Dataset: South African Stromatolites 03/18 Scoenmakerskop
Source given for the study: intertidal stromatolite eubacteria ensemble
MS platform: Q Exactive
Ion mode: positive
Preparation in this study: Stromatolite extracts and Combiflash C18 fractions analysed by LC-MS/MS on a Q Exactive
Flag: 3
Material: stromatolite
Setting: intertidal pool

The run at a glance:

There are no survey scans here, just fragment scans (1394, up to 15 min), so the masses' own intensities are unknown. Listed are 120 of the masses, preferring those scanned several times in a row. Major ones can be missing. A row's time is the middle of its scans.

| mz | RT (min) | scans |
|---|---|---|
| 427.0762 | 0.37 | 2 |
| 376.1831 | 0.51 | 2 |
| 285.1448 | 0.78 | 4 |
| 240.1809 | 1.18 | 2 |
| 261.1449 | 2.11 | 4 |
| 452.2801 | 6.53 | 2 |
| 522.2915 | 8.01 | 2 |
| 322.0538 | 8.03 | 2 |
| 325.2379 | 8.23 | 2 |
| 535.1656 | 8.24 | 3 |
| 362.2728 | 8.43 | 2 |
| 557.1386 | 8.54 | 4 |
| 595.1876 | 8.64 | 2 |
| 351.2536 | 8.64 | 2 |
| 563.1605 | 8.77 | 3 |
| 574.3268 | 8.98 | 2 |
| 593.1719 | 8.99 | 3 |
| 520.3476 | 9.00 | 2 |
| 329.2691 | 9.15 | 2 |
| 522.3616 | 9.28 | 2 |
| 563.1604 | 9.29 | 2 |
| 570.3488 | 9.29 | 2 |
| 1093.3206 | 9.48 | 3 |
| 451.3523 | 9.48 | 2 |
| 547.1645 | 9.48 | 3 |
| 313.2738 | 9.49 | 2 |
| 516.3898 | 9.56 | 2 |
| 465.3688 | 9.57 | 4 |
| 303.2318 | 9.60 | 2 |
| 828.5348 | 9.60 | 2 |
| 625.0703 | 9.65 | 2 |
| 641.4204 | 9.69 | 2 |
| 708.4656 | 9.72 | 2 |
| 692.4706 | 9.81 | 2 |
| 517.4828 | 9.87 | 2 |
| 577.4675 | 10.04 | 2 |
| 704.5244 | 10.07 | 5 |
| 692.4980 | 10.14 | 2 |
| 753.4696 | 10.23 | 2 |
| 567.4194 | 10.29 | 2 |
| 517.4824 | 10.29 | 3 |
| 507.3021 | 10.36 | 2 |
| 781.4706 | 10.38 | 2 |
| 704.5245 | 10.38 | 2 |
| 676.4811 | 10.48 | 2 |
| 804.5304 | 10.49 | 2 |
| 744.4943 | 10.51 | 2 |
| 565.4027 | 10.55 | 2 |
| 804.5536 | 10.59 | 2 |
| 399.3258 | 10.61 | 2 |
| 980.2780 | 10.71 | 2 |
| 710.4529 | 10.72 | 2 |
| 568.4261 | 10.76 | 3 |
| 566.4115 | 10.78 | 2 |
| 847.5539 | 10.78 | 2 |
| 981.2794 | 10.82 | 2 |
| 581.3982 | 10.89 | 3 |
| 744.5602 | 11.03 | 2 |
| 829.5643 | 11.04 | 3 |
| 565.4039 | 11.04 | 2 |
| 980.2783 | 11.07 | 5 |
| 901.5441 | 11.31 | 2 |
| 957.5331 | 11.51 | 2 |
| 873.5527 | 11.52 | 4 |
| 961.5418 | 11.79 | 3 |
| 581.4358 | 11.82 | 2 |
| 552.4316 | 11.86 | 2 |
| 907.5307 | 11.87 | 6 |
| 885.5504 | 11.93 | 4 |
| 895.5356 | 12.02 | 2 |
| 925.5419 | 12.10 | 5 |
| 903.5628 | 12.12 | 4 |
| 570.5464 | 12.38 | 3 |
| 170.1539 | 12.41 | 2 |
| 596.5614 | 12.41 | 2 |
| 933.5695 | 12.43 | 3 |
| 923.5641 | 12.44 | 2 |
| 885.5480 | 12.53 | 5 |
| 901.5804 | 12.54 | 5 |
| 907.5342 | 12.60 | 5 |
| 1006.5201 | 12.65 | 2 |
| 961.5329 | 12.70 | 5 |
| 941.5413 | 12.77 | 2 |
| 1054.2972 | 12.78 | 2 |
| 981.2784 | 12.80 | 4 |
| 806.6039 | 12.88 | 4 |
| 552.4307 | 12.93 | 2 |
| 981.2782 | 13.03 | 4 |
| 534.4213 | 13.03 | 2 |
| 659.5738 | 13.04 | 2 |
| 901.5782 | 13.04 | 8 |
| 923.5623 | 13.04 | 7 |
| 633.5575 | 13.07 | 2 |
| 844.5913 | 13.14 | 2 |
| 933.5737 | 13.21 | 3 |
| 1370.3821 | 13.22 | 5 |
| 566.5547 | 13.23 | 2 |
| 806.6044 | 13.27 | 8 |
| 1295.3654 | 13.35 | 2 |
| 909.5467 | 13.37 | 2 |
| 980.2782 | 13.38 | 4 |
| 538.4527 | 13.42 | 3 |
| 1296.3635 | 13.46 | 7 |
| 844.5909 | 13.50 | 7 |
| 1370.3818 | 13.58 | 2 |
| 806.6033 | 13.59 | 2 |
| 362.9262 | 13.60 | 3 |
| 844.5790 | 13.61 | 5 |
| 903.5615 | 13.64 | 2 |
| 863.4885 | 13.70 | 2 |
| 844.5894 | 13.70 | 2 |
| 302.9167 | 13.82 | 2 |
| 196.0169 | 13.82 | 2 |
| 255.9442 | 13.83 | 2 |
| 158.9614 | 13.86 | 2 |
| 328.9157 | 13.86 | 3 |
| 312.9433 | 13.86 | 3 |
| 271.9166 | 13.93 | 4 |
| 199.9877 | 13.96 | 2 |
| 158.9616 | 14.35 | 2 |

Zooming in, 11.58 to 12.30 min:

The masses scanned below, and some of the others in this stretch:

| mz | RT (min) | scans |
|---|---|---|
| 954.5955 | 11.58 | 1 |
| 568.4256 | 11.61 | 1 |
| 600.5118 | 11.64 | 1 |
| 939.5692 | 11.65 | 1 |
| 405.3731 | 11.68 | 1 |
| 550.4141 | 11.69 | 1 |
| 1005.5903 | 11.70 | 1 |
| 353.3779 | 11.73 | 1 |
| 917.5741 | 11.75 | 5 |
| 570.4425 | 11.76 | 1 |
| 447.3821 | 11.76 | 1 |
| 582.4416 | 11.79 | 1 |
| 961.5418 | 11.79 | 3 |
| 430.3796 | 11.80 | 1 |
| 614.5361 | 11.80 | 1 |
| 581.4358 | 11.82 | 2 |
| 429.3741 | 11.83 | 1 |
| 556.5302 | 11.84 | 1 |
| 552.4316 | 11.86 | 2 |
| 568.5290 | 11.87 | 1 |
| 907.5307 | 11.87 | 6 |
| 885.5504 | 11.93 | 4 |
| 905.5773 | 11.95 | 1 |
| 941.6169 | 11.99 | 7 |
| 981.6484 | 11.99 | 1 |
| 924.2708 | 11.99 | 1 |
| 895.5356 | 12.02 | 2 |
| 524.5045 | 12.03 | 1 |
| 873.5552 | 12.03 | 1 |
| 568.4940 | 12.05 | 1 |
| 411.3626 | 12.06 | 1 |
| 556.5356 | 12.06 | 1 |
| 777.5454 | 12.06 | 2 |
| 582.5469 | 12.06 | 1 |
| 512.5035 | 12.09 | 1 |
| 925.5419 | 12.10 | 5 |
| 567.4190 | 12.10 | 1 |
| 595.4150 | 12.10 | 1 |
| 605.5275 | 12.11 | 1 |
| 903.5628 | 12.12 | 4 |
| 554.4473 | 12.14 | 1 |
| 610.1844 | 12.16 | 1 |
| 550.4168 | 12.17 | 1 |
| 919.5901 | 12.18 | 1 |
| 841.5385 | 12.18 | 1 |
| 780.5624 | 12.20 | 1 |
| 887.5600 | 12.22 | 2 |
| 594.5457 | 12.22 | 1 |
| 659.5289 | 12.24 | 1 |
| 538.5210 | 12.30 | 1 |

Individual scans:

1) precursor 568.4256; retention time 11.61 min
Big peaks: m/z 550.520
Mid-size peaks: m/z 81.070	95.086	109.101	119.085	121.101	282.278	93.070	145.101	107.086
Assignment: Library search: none. No confident formula. Fragments with one fitting formula: 145.101 C11H13+, 121.101 C9H13+, 119.085 C9H11+, 109.101 C8H13+, 107.086 C8H11+, 95.086 C7H11+, 93.070 C7H9+, 81.070 C6H9+.

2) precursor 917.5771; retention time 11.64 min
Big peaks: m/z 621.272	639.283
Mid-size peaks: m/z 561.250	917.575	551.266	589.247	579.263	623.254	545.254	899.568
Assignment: Tentative composition C56H77N4O7+.
Assigned peaks:
  917.575 = C56H77N4O7+ (precursor)
  899.568 = C56H75N4O6+ (H2O lost)
  639.283 = C36H39N4O7+
  621.272 = C36H37N4O6+
  589.247 = C35H33N4O5+
  579.263 = C34H35N4O5+
  561.250 = C34H33N4O4+
  551.266 = C33H35N4O4+

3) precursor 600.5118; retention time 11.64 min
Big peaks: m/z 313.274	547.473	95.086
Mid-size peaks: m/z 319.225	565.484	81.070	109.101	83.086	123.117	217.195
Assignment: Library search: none. No confident formula. Fragments with one fitting formula: 123.117 C9H15+, 109.101 C8H13+, 95.086 C7H11+, 83.086 C6H11+, 81.070 C6H9+.

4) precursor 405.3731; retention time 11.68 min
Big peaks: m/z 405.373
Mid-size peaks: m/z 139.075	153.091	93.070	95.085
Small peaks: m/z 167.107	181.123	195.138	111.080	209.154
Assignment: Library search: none. Ranked ion formulas (unconfirmed): C27H49O2+ 0.88. If C27H49O2+: fragments: 209.154 C13H21O2+, 195.138 C12H19O2+, 181.123 C11H17O2+, 167.107 C10H15O2+, 153.091 C9H13O2+, 139.075 C8H11O2+, 111.080 C7H11O+, 95.085 C7H11+, 93.070 C7H9+.

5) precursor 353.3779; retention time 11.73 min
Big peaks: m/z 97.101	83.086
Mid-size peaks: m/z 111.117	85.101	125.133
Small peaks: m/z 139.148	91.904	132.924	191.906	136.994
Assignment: Ion C24H49O+, likely [M+H]+ of C24H48O; structure open.
Assigned peaks:
  139.148 = C10H19+
  125.133 = C9H17+
  111.117 = C8H15+
  97.101 = C7H13+
  85.101 = C6H13+
  83.086 = C6H11+

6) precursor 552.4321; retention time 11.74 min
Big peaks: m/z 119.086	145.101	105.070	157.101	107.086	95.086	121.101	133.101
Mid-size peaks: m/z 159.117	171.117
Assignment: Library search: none. Ranked ion formulas (unconfirmed): C38H54N3+ 0.09. Fragments with one fitting formula: 171.117 C13H15+, 159.117 C12H15+, 157.101 C12H13+, 145.101 C11H13+, 133.101 C10H13+, 121.101 C9H13+, 119.086 C9H11+, 107.086 C8H11+, 105.070 C8H9+, 95.086 C7H11+.

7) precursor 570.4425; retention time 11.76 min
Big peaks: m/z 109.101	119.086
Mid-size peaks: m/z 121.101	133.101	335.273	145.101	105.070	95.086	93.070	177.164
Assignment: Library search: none. Ranked ion formulas (unconfirmed): C38H56N3O+ 0.31. Fragments with one fitting formula: 145.101 C11H13+, 133.101 C10H13+, 121.101 C9H13+, 119.086 C9H11+, 109.101 C8H13+, 105.070 C8H9+, 95.086 C7H11+, 93.070 C7H9+.

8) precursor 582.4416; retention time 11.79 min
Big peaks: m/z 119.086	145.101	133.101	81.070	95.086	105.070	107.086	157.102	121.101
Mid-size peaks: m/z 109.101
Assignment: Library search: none. Ranked ion formulas (unconfirmed): C39H56N3O+ 0.22. Fragments with one fitting formula: 157.102 C12H13+, 145.101 C11H13+, 133.101 C10H13+, 121.101 C9H13+, 119.086 C9H11+, 109.101 C8H13+, 107.086 C8H11+, 105.070 C8H9+, 95.086 C7H11+, 81.070 C6H9+.

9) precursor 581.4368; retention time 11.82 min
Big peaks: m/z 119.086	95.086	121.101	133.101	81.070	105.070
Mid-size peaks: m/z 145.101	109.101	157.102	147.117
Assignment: Ion C41H57O2+, likely [M+H]+ of C41H56O2; structure open.
Assigned peaks:
  157.102 = C12H13+
  147.117 = C11H15+
  145.101 = C11H13+
  133.101 = C10H13+
  121.101 = C9H13+
  119.086 = C9H11+
  109.101 = C8H13+
  105.070 = C8H9+
  95.086 = C7H11+
  81.070 = C6H9+

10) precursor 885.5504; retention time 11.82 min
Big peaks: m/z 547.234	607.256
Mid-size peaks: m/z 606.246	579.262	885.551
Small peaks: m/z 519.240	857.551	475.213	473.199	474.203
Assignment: Ion C55H73N4O6+, likely [M+H]+ of C55H72N4O6; structure open. Likely class: Tetrapyrroles and derivatives.
Chance of each structure for C55H72N4O6 [M+H]+:
  Pheophytin-b, C=Cc1c(C)c2cc3nc(c4c5[nH]c(cc6nc(cc1[nH]2)C(C=O)=C6CC)c(C)c5C(=O)C4C(=O)OC)C(CCC(=O)OCC=C(C)CCCC(C)CCCC(C)CCCC(C)C)C3C: 0.58
  other: 0.42
Assigned peaks:
  885.551 = C55H73N4O6+ (precursor)
  607.256 = C35H35N4O6+
  606.246 = C35H34N4O6+•
  579.262 = C34H35N4O5+
  547.234 = C33H31N4O4+
  519.240 = C32H31N4O3+

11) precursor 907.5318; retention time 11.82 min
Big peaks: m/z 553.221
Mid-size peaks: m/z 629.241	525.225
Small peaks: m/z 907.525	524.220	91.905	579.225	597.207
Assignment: Elutes with scan 10, and the two masses fit one molecule, C55H72N4O6, as [M+H]+ there and [M+Na]+ here. The ion is then C55H72N4NaO6+.

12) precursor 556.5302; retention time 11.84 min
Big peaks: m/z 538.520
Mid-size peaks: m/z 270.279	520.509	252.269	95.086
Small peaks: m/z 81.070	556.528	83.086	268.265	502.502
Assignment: Ion C34H70NO4+, likely [M+H]+ of C34H69NO4; structure open. Likely class: Sphingolipids.
Assigned peaks:
  556.528 = C34H70NO4+ (precursor)
  538.520 = C34H68NO3+ (H2O lost)
  520.509 = C34H66NO2+ (2 H2O lost)
  270.279 = C17H36NO+
  268.265 = C17H34NO+
  252.269 = C17H34N+
  95.086 = C7H11+
  83.086 = C6H11+
  81.070 = C6H9+

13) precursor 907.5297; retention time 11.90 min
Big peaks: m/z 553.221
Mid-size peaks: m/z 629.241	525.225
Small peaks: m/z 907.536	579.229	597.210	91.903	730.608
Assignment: Comes out with scan 10, and together they fit one molecule, C55H72N4O6, as [M+H]+ there and [M+Na]+ here. The ion is then C55H72N4NaO6+.

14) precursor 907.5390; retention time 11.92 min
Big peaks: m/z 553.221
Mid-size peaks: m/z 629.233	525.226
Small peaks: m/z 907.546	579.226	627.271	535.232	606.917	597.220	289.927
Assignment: Elutes with scan 10, and together they fit one molecule, C55H72N4O6, as [M+H]+ there and [M+Na]+ here. That would make the ion C55H72N4NaO6+.

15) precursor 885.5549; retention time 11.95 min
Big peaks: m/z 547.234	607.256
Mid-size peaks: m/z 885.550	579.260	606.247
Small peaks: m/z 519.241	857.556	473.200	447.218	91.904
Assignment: Ion C55H73N4O6+, likely [M+H]+ of C55H72N4O6; structure open. Likely class: Tetrapyrroles and derivatives.
Chance of each structure for C55H72N4O6 [M+H]+:
  Pheophytin-b, C=Cc1c(C)c2cc3nc(c4c5[nH]c(cc6nc(cc1[nH]2)C(C=O)=C6CC)c(C)c5C(=O)C4C(=O)OC)C(CCC(=O)OCC=C(C)CCCC(C)CCCC(C)CCCC(C)C)C3C: 0.57
  other: 0.43
Assigned peaks:
  885.550 = C55H73N4O6+ (precursor)
  857.556 = C54H73N4O5+ (CO lost)
  607.256 = C35H35N4O6+
  606.247 = C35H34N4O6+•
  579.260 = C34H35N4O5+
  547.234 = C33H31N4O4+
  519.241 = C32H31N4O3+

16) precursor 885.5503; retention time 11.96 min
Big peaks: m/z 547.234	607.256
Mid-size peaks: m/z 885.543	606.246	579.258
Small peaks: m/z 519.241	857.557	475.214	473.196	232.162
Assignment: Ion C55H73N4O6+, likely [M+H]+ of C55H72N4O6; structure open. Likely class: Tetrapyrroles and derivatives.
Chance of each structure for C55H72N4O6 [M+H]+:
  Pheophytin-b, C=Cc1c(C)c2cc3nc(c4c5[nH]c(cc6nc(cc1[nH]2)C(C=O)=C6CC)c(C)c5C(=O)C4C(=O)OC)C(CCC(=O)OCC=C(C)CCCC(C)CCCC(C)CCCC(C)C)C3C: 0.57
  other: 0.43
Assigned peaks:
  885.543 = C55H73N4O6+ (precursor)
  857.557 = C54H73N4O5+ (CO lost)
  607.256 = C35H35N4O6+
  606.246 = C35H34N4O6+•
  579.258 = C34H35N4O5+
  547.234 = C33H31N4O4+
  519.241 = C32H31N4O3+

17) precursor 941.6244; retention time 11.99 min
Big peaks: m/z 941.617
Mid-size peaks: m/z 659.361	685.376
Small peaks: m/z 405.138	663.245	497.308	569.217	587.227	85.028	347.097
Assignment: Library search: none. No confident formula. Fragments with one fitting formula: 85.028 C4H5O2+.

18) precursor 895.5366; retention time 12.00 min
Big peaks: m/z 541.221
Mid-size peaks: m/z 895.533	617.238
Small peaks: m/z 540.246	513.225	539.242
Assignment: Tentative composition C54H72N4NaO6+. Likely class: Tetrapyrroles and derivatives.
Assigned peaks:
  895.533 = C54H72N4NaO6+ (precursor)
  541.221 = C32H30N4NaO3+
  540.246 = C30H35N3NaO5+

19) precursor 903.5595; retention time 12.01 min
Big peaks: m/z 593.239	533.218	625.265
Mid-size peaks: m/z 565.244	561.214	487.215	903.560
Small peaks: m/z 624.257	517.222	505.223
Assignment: Tentative composition C55H75N4O7+. Likely class: Tetrapyrroles and derivatives.
Assigned peaks:
  903.560 = C55H75N4O7+ (precursor)
  625.265 = C35H37N4O7+
  593.239 = C34H33N4O6+
  565.244 = C33H33N4O5+
  561.214 = C33H29N4O5+
  533.218 = C32H29N4O4+

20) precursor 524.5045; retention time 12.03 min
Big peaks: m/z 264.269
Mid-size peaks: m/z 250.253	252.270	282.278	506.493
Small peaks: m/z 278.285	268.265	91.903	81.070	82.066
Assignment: Cer 33:1;O2, C33H65NO3, [M+H]+; ceramide by its class-specific fragments.
Assigned peaks:
  506.493 = C33H64NO2+ (H2O lost)
  282.278 = C18H36NO+
  278.285 = C19H36N+
  268.265 = C17H34NO+
  264.269 = C18H34N+
  252.270 = C17H34N+
  250.253 = C17H32N+

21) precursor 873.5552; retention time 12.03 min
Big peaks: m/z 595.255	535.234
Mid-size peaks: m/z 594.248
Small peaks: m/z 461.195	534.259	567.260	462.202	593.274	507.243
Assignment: Ion C54H73N4O6+, likely [M+H]+ of C54H72N4O6; structure open. Likely class: Tetrapyrroles and derivatives.
Assigned peaks:
  595.255 = C34H35N4O6+
  594.248 = C34H34N4O6+•
  535.234 = C32H31N4O4+

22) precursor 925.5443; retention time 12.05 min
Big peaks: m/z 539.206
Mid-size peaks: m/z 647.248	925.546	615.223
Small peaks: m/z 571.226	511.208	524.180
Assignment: Tentatively C=Cc1c(C)c2cc3nc(c4c5nc(cc6[nH]c(cc1[nH]2)c(C)c6CC)C(C)=C5C(=O)OC4(O)C(=O)OC)C(CCC(=O)OCC=C(C)CCCC(C)CCCC(C)CCCC(C)C)C3C or a related isomer (C55H74N4O7, [M+Na]+). This ion alone may not settle the call.
Assigned peaks:
  925.546 = C55H74N4NaO7+ (precursor)
  615.223 = C34H32N4NaO6+

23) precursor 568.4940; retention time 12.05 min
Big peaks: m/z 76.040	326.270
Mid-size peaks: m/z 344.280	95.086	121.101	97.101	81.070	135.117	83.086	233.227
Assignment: Tentatively CC(C)CCCCCCCCCCCC(=O)OC(CCCCCCCCCCCC(C)C)CC(=O)NCC(=O)O or a related isomer (C34H65NO5, [M+H]+). Likely class: Carboxylic acids and derivatives.
Chance of each structure for C34H65NO5 [M+H]+:
  CC(C)CCCCCCCCCCCC(=O)OC(CCCCCCCCCCCC(C)C)CC(=O)NCC(=O)O: 0.30
  other: 0.70
Assigned peaks:
  344.280 = C19H38NO4+
  326.270 = C19H36NO3+
  233.227 = C17H29+
  135.117 = C10H15+
  121.101 = C9H13+
  97.101 = C7H13+
  95.086 = C7H11+
  83.086 = C6H11+
  81.070 = C6H9+
  76.040 = C2H6NO2+

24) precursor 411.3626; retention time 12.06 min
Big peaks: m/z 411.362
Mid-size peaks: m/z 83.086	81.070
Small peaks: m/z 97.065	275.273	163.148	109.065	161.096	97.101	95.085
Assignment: Ion C29H47O+, likely [M+H]+ of C29H46O; structure open.
Chance of each structure for C29H46O [M+H]+:
  Stigmasta-4,6-dien-3-one, CCC(CCC(C)C1CCC2C3C=CC4=CC(=O)CCC4(C)C3CCC12C)C(C)C: 0.40
  Stigmasta-3,5-dien-7-one, CCC(CCC(C)C1CCC2C3C(=O)C=C4C=CCCC4(C)C3CCC12C)C(C)C: 0.06
  CCC(CCC(C)C1CCC2C3CC(=O)C4=CC=CCC4(C)C3CCC12C)C(C)C: 0.04
  other: 0.50
Assigned peaks:
  411.362 = C29H47O+ (precursor)
  275.273 = C20H35+
  163.148 = C12H19+
  161.096 = C11H13O+
  109.065 = C7H9O+
  97.101 = C7H13+
  97.065 = C6H9O+
  95.085 = C7H11+
  83.086 = C6H11+
  81.070 = C6H9+

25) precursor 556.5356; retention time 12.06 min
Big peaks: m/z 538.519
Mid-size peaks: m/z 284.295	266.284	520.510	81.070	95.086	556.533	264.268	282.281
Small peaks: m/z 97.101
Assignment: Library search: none. No confident formula. Fragments with one fitting formula: 97.101 C7H13+, 95.086 C7H11+, 81.070 C6H9+.

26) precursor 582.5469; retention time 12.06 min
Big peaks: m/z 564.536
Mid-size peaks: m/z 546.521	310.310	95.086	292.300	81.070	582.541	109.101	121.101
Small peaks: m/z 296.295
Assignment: Ion C36H72NO4+, likely [M+H]+ of C36H71NO4; structure open.
Assigned peaks:
  582.541 = C36H72NO4+ (precursor)
  564.536 = C36H70NO3+ (H2O lost)
  310.310 = C20H40NO+
  296.295 = C19H38NO+
  292.300 = C20H38N+
  121.101 = C9H13+
  109.101 = C8H13+
  95.086 = C7H11+
  81.070 = C6H9+

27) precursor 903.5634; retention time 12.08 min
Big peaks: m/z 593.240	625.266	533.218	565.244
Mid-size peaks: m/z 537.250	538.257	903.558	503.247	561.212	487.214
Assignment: Appears at about the same time as scan 22, and together they fit one molecule, C55H74N4O7, as [M+Na]+ there and [M+H]+ here. So this ion is probably C55H75N4O7+.
Assigned peaks:
  903.558 = C55H75N4O7+ (precursor)
  625.266 = C35H37N4O7+
  593.240 = C34H33N4O6+
  565.244 = C33H33N4O5+
  561.212 = C33H29N4O5+
  537.250 = C32H33N4O4+
  533.218 = C32H29N4O4+
  503.247 = C34H33NO3+•

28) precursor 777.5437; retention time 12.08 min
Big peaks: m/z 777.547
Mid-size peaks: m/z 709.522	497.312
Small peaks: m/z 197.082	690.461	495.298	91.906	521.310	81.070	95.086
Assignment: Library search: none. No confident formula. Fragments with one fitting formula: 95.086 C7H11+, 81.070 C6H9+.

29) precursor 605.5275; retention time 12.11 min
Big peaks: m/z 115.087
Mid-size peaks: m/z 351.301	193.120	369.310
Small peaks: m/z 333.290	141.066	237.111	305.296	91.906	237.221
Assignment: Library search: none. Ranked ion formulas (unconfirmed): C37H69N2O4+ 0.27. Fragments with one fitting formula: 115.087 C5H11N2O+.

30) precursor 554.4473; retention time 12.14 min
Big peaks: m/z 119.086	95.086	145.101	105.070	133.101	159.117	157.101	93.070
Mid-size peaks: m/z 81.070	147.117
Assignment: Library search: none. Ranked ion formulas (unconfirmed): C38H56N3+ 0.12. Fragments with one fitting formula: 159.117 C12H15+, 157.101 C12H13+, 147.117 C11H15+, 145.101 C11H13+, 133.101 C10H13+, 119.086 C9H11+, 105.070 C8H9+, 95.086 C7H11+, 93.070 C7H9+, 81.070 C6H9+.

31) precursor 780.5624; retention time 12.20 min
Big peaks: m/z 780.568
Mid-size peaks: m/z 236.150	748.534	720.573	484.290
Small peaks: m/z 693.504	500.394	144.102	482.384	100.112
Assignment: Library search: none. No confident formula. Losses from the precursor: CH4O to 748.534. Fragments with one fitting formula: 100.112 C6H14N+.

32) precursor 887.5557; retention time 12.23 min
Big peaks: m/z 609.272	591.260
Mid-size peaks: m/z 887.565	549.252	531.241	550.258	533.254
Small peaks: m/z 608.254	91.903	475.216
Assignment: Tentative composition C55H73N4O6+. The selected precursor is its M+2 isotope peak.

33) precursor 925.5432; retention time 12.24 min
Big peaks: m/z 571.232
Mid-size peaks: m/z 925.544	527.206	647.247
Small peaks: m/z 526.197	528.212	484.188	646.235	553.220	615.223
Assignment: Ion C55H74N4NaO7+, likely [M+Na]+ of C55H74N4O7; structure open. This ion alone may not settle the call.
Assigned peaks:
  925.544 = C55H74N4NaO7+ (precursor)
  647.247 = C35H36N4NaO7+

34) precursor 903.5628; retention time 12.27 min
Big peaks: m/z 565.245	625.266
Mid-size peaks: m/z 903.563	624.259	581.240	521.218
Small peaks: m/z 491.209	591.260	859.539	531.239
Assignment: This mass peaks at the same time as that of scan 22, and together they fit one molecule, C55H74N4O7, as [M+Na]+ there and [M+H]+ here. So this ion is probably C55H75N4O7+.
Assigned peaks:
  903.563 = C55H75N4O7+ (precursor)
  625.266 = C35H37N4O7+
  624.259 = C35H36N4O7+•
  591.260 = C35H35N4O5+
  581.240 = C33H33N4O6+
  565.245 = C33H33N4O5+
  521.218 = C31H29N4O4+

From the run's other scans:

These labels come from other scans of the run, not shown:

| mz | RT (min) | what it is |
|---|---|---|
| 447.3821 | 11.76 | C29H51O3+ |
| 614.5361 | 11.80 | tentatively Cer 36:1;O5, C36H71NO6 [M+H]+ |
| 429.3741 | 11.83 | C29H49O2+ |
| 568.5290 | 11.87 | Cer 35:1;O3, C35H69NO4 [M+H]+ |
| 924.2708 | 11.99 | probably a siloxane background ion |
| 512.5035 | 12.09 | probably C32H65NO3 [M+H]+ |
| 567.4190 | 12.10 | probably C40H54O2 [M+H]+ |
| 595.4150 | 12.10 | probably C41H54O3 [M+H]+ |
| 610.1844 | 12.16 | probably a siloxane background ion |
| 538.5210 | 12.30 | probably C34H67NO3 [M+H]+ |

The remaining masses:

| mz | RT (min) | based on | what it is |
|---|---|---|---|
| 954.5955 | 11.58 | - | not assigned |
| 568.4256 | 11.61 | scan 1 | not assigned |
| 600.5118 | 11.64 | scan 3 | not assigned |
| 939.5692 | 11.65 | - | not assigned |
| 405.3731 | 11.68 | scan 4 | not assigned |
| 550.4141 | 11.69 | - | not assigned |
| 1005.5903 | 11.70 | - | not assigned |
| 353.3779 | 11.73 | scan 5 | probably C24H48O [M+H]+ |
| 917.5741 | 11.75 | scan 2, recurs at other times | tentatively C56H77N4O7+ (perhaps background, or a peak's tail) |
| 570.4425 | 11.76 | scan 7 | not assigned |
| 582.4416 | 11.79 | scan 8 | not assigned |
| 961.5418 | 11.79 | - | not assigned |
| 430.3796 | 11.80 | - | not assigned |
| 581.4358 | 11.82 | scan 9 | probably C41H56O2 [M+H]+ |
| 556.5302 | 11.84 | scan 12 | probably C34H69NO4 [M+H]+ |
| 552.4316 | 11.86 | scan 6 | not assigned |
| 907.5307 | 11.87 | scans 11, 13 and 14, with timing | probably [M+Na]+ of the molecule that gives 885.5504 (C55H72N4O6) |
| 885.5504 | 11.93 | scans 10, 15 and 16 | probably C55H72N4O6 [M+H]+ |
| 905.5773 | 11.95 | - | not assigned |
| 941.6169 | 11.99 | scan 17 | not assigned |
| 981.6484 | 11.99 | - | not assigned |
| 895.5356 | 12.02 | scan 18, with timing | probably [M+Na]+ of the molecule that gives 873.5552 (C54H72N4O6) |
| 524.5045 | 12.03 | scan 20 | Cer 33:1;O2, C33H65NO3 [M+H]+ |
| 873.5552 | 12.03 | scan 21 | probably C54H72N4O6 [M+H]+ |
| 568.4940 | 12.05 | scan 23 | tentatively CC(C)CCCCCCCCCCCC(=O)OC(CCCCCCCCCCCC(C)C)CC(=O)NCC(=O)O or an isomer, C34H65NO5 [M+H]+ |
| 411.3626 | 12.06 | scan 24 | probably C29H46O [M+H]+ |
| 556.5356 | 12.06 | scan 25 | not assigned |
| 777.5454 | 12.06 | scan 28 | not assigned |
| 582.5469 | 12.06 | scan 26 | probably C36H71NO4 [M+H]+ |
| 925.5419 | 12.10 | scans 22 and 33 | tentatively C=Cc1c(C)c2cc3nc(c4c5nc(cc6[nH]c(cc1[nH]2)c(C)c6CC)C(C)=C5C(=O)OC4(O)C(=O)OC)C(CCC(=O)OCC=C(C)CCCC(C)CCCC(C)CCCC(C)C)C3C or an isomer, C55H74N4O7 [M+Na]+ |
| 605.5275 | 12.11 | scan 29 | not assigned |
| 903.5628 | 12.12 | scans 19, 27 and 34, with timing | probably [M+H]+ of the molecule that gives 925.5419 (C55H74N4O7) |
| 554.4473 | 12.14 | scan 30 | not assigned |
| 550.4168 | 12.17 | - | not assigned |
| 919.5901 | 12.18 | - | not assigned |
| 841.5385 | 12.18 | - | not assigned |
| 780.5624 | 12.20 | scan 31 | not assigned |
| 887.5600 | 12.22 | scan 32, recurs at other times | perhaps an isotope peak of C55H73N4O6+ (perhaps background, or a peak's tail) |
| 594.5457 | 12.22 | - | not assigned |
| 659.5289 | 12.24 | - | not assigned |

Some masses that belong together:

- At 11.93 min, 2 masses probably come from one molecule, C55H72N4O6: 885.5504 [M+H]+ and 907.5307 [M+Na]+.
- At 12.03 min, 2 masses probably come from one molecule, C54H72N4O6: 873.5552 [M+H]+ and 895.5356 [M+Na]+.
- At 12.10 min, 2 masses probably come from one molecule, tentatively C=Cc1c(C)c2cc3nc(c4c5nc(cc6[nH]c(cc1[nH]2)c(C)c6CC)C(C)=C5C(=O)OC4(O)C(=O)OC)C(CCC(=O)OCC=C(C)CCCC(C)CCCC(C)CCCC(C)C)C3C or an isomer (C55H74N4O7): 925.5419 [M+Na]+ and 903.5628 [M+H]+.